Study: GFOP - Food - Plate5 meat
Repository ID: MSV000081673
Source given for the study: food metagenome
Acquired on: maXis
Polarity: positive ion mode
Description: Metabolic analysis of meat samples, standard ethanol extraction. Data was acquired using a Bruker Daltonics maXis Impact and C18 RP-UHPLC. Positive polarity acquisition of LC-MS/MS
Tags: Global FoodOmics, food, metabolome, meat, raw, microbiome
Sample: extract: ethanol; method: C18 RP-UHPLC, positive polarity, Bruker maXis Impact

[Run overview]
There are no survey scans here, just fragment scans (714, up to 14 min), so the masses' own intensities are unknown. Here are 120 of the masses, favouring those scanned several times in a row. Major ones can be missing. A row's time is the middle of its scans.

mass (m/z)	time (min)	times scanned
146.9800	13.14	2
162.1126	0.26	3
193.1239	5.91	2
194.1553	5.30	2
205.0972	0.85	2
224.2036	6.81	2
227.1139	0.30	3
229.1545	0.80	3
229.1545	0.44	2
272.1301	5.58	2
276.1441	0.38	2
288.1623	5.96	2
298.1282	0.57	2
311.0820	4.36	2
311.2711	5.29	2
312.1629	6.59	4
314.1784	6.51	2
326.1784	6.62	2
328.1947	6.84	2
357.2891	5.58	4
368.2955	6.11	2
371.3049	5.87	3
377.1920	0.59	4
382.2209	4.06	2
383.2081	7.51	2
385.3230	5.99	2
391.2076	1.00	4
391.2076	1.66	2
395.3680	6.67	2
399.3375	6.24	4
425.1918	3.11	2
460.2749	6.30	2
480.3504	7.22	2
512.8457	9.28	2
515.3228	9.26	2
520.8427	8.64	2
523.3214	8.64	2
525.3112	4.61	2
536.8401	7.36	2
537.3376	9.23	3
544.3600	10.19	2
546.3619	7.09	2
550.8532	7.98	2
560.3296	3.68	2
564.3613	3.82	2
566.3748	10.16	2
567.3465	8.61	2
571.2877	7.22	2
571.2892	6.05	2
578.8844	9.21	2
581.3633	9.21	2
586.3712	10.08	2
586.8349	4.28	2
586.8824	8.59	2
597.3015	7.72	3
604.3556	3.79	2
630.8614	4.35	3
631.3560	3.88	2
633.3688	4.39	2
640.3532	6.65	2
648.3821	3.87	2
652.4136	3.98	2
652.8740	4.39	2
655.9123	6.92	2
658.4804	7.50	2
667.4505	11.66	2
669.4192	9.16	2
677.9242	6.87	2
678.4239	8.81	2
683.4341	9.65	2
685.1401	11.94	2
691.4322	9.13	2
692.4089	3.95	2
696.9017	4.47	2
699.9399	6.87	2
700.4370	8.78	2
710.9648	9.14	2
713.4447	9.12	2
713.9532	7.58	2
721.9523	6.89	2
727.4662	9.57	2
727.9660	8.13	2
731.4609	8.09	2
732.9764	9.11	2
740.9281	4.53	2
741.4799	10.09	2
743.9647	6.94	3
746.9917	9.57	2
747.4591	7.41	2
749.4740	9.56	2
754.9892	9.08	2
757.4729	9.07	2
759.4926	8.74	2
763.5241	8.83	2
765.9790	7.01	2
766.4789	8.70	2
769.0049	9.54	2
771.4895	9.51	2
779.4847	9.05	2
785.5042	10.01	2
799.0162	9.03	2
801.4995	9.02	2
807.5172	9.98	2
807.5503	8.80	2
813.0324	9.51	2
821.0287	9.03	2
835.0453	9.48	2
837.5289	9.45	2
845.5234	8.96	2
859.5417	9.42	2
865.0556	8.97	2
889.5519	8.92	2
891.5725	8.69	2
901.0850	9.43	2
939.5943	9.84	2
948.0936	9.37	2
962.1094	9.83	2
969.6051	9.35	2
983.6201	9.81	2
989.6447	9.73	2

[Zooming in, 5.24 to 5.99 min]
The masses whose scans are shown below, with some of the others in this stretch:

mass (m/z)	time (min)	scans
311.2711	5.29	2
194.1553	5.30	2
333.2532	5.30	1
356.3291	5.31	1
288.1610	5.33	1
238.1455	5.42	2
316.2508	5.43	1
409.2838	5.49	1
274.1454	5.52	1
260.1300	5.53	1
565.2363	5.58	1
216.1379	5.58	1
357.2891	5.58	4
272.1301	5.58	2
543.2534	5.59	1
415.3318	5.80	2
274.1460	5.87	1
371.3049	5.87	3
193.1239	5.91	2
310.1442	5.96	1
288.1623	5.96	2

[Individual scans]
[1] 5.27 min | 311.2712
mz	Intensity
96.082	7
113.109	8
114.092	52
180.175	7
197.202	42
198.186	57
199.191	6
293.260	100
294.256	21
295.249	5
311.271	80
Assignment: Assigned ions: 293.260 C18H33N2O+, 198.186 C12H24NO+, 114.092 C6H12NO+. Composition C18H35N2O2+; not identified further.
Candidates for C18H34N2O2 [M+H]+, with the chance of each: 0.43 1,8-diazacycloicosane-2,9-dione, O=C1CCCCCCCCCCCNC(=O)CCCCCN1; 0.57 none of these

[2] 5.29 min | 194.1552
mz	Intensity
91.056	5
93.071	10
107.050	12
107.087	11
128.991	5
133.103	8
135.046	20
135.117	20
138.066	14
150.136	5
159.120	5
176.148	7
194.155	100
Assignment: Composition C12H20NO+; not identified further.

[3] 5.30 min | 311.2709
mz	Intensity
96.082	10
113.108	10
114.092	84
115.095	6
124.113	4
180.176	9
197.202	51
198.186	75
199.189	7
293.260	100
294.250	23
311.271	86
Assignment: Composition C18H35N2O2+; not identified further.
Candidates for C18H34N2O2 [M+H]+, with the chance of each: 0.43 1,8-diazacycloicosane-2,9-dione, O=C1CCCCCCCCCCCNC(=O)CCCCCN1; 0.57 none of these

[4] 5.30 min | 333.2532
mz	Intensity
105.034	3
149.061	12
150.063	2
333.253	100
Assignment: Composition C18H34N2NaO2+; not identified further. Another ion of the same compound would help confirm this.

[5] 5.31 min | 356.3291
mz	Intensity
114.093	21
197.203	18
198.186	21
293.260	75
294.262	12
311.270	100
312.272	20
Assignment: Neutral losses: C2H7N to 311.270. Small ions: 114.093 C6H12NO+. Formula candidates: C20H42N3O2+, score 0.31.

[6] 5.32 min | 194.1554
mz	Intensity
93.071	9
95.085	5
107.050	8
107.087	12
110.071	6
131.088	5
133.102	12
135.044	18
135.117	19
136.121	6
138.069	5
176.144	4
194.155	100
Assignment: Fragments: 135.117 C10H15+, 131.088 C10H11+, 107.087 C8H11+, 107.050 C7H7O+, 95.085 C7H11+, 93.071 C7H9+. Composition C12H20NO+; not identified further.
Candidates for C12H19NO [M+H]+, with the chance of each: 0.21 N-(1-adamantyl)acetamide, CC(=O)NC12CC3CC(CC(C3)C1)C2; 0.08 2-(1-adamantyl)acetamide, NC(=O)CC12CC3CC(CC(C3)C1)C2; 0.06 N-methyladamantane-1-carboxamide, CNC(=O)C12CC3CC(CC(C3)C1)C2; 0.65 none of these

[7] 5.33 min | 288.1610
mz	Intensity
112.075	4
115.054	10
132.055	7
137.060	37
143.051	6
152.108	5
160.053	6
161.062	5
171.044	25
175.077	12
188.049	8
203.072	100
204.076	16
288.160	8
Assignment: Composition C17H22NO3+; not identified further. Likely class: Phenols.

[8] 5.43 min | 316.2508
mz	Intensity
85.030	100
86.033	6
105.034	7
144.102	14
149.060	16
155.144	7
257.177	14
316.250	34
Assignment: Assigned product ions: 257.177 C14H25O4+, 155.144 C10H19O+, 144.102 C7H14NO2+, 85.030 C4H5O2+. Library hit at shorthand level: CAR 10:0 | C17H33NO4 | [M+H]+. Belongs to acylcarnitine.

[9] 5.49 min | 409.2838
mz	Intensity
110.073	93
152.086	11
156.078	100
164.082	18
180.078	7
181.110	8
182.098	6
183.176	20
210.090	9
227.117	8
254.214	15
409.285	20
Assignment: [M+H]+ of C21H36N4O4; a weak lead is CCCCCCCCCCCCC(=O)NCC(=O)NC(Cc1cnc[nH]1)C(=O)O or something close to it.

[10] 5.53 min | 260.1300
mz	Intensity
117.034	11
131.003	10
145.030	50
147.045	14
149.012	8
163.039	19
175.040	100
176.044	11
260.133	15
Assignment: [M+H]+, C15H17NO3, C1CCCCN1C(=O)C=Cc1ccc2c(c1)OCO2, Ilepcimide [level 2]. (Cinnamic acids and derivatives)

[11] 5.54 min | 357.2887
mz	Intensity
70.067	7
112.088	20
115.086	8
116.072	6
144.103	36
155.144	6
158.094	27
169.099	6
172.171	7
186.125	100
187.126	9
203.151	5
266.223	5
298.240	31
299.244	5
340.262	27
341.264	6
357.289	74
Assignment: Neutral losses: NH3 to 340.262. Assigned ions: 298.240 C17H32NO3+, 186.125 C8H16N3O2+, 144.103 C7H14NO2+. [M+H]+ of C18H36N4O3, probably CCCCCCCCCC(=O)NC(CCCN=C(N)N)C(=O)OCC. Likely class: Carboxylic acids and derivatives.
Candidates for C18H36N4O3 [M+H]+, with the chance of each: 0.78 CCCCCCCCCC(=O)NC(CCCN=C(N)N)C(=O)OCC; 0.22 none of these

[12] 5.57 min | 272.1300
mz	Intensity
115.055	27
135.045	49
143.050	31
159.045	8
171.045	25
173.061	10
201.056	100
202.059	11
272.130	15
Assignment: Neutral losses: C4H9N (pyrrolidine) to 201.056. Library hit: Piperyline; C16H17NO3; [M+H]+; O=C(C=CC=Cc1ccc2c(c1)OCO2)N1CCCC1. Belongs to Organoheterocyclic compounds / Benzodioxoles.

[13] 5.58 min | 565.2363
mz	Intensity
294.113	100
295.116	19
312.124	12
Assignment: Comes out with scan 12, and together they fit one molecule, C16H17NO3, as [M+H]+ there and [2M+Na]+ here. The ion is then C32H34N2NaO6+.

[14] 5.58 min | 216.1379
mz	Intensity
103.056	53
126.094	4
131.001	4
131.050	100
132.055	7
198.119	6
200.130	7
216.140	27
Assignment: Composition C14H18NO+; not identified further. Likely class: Cinnamic acids and derivatives. A better scan would help confirm this.

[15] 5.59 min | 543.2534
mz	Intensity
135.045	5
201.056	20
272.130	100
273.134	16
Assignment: Elutes with scan 12, and the two masses fit one molecule, C16H17NO3, as [M+H]+ there and [2M+H]+ here. That would make the ion C32H35N2O6+.

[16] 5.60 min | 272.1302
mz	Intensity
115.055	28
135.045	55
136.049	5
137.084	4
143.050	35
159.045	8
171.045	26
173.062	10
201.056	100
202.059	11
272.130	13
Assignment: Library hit: Piperyline; C16H17NO3; [M+H]+; O=C(C=CC=Cc1ccc2c(c1)OCO2)N1CCCC1. (Benzodioxoles)

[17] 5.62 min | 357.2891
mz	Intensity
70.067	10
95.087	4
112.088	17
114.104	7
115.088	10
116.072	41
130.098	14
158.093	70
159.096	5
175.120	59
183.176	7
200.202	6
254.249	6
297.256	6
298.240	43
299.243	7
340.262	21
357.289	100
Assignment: Peaks explained: 175.120 C6H15N4O2+, 158.093 C6H12N3O2+. Level 2: Arg-C12:0 | C18H36N4O3 | [M+H]+ | C(CCCCCCCC)CCC(=O)NC(CCCN=C(N)N)C(=O)O Branching and double-bond position are not determined by this spectrum. (Organic acids and derivatives > Carboxylic acids and derivatives)

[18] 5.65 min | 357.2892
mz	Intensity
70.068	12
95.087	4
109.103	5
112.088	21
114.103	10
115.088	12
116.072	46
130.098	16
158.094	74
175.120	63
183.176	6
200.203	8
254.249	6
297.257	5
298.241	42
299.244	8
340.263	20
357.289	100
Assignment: Neutral formula C18H36N4O3 ([M+H]+); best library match Arg-C12:0, SMILES N(CCCC(NC(=O)CCCCCCCCCCC)C(=O)O)=C(N)N. The spectrum does not place double bonds or branches. Belongs to Carboxylic acids and derivatives.

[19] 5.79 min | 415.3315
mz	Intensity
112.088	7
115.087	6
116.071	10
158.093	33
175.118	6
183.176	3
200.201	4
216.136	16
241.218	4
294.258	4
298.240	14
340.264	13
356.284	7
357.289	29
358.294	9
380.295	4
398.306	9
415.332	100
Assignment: Likely formula C21H42N4O4 ([M+H]+, ion C21H43N4O4+). Likely class: Carboxylic acids and derivatives.

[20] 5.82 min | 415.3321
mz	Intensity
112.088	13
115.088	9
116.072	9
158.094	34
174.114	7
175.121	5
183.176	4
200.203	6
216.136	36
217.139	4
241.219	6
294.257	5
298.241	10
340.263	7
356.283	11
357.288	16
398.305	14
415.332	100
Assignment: Likely formula C21H42N4O4 ([M+H]+, ion C21H43N4O4+). Likely class: Carboxylic acids and derivatives.

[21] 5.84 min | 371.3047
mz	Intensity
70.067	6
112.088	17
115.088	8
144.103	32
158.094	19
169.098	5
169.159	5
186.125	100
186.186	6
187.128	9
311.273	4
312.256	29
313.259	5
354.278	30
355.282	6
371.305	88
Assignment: Likely formula C19H38N4O3 ([M+H]+, ion C19H39N4O3+). Likely class: Carboxylic acids and derivatives.
Candidates for C19H38N4O3 [M+H]+, with the chance of each: 0.48 CCCCCCCCCCC(=O)NC(CCCN=C(N)N)C(=O)OCC; 0.52 none of these

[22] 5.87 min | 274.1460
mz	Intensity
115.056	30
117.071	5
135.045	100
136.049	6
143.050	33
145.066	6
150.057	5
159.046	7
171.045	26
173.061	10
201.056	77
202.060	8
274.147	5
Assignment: Putatively Piperlonguminine (C16H19NO3, [M+H]+): O1COc2cc(C=CC=CC(=O)NCC(C)C)ccc21. Compound class: Organoheterocyclic compounds / Benzodioxoles.

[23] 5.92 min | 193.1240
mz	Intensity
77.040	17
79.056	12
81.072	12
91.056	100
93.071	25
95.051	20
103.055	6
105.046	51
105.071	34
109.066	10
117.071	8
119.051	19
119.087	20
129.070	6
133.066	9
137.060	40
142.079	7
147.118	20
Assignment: Neutral losses: CH2O2 to 147.118. Likely formula C12H16O2 ([M+H]+, ion C12H17O2+). A better scan would help confirm this.
Candidates for C12H16O2 [M+H]+, with the chance of each: 0.50 Senkyunolide A, CCCCC1OC(=O)C2=C1CCC=C2; 0.04 3-butan-2-yl-4,5-dihydro-3H-2-benzofuran-1-one, CCC(C)C1OC(=O)C2=C1CCC=C2; 0.46 none of these

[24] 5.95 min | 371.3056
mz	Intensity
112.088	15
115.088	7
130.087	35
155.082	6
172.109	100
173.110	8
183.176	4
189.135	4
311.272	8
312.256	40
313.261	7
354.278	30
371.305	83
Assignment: Neutral losses: NH3 to 354.278. Assigned product ions: 312.256 C18H34NO3+, 172.109 C7H14N3O2+, 130.087 C6H12NO2+. Likely CCCCCCCCCCCC(=O)NC(CCCN=C(N)N)C(=O)OC or a close isomer (C19H38N4O3, [M+H]+). Likely class: Carboxylic acids and derivatives.

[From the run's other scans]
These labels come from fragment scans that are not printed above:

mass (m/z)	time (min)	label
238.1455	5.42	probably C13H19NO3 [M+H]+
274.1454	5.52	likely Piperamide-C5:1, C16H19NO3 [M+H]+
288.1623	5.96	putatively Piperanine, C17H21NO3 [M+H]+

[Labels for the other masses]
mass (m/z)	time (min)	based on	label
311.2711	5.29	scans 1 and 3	C18H35N2O2+
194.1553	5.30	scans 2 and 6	C12H20NO+
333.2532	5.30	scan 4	probably C18H34N2NaO2+
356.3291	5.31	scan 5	not assigned
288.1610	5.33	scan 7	C17H22NO3+
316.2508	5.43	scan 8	putatively CAR 10:0, C17H33NO4 [M+H]+
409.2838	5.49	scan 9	tentatively CCCCCCCCCCCCC(=O)NCC(=O)NC(Cc1cnc[nH]1)C(=O)O or an isomer, C21H36N4O4 [M+H]+
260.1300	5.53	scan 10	putatively Ilepcimide, C15H17NO3 [M+H]+
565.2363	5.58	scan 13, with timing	probably [2M+Na]+ of the molecule that gives 272.1301 (putatively Piperyline)
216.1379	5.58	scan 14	probably C14H18NO+
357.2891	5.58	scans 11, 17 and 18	likely CCCCCCCCCC(=O)NC(CCCN=C(N)N)C(=O)OCC, C18H36N4O3 [M+H]+
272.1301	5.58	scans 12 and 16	putatively Piperyline, C16H17NO3 [M+H]+
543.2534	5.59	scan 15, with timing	probably [2M+H]+ of the molecule that gives 272.1301 (putatively Piperyline)
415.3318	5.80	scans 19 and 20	probably C21H42N4O4 [M+H]+
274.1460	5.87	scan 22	putatively Piperlonguminine, C16H19NO3 [M+H]+
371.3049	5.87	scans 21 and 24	likely CCCCCCCCCCCC(=O)NC(CCCN=C(N)N)C(=O)OC or an isomer, C19H38N4O3 [M+H]+
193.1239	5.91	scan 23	probably C12H16O2 [M+H]+
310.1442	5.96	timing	probably [M+Na]+ of the molecule that gives 288.1623 (putatively Piperanine)

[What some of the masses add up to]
- At 5.58 min, 3 masses probably come from one molecule, putatively Piperyline (C16H17NO3): 272.1301 [M+H]+, 543.2534 [2M+H]+ and 565.2363 [2M+Na]+.
- At 5.96 min, 2 masses probably come from one molecule, putatively Piperanine (C17H21NO3): 288.1623 [M+H]+ and 310.1442 [M+Na]+.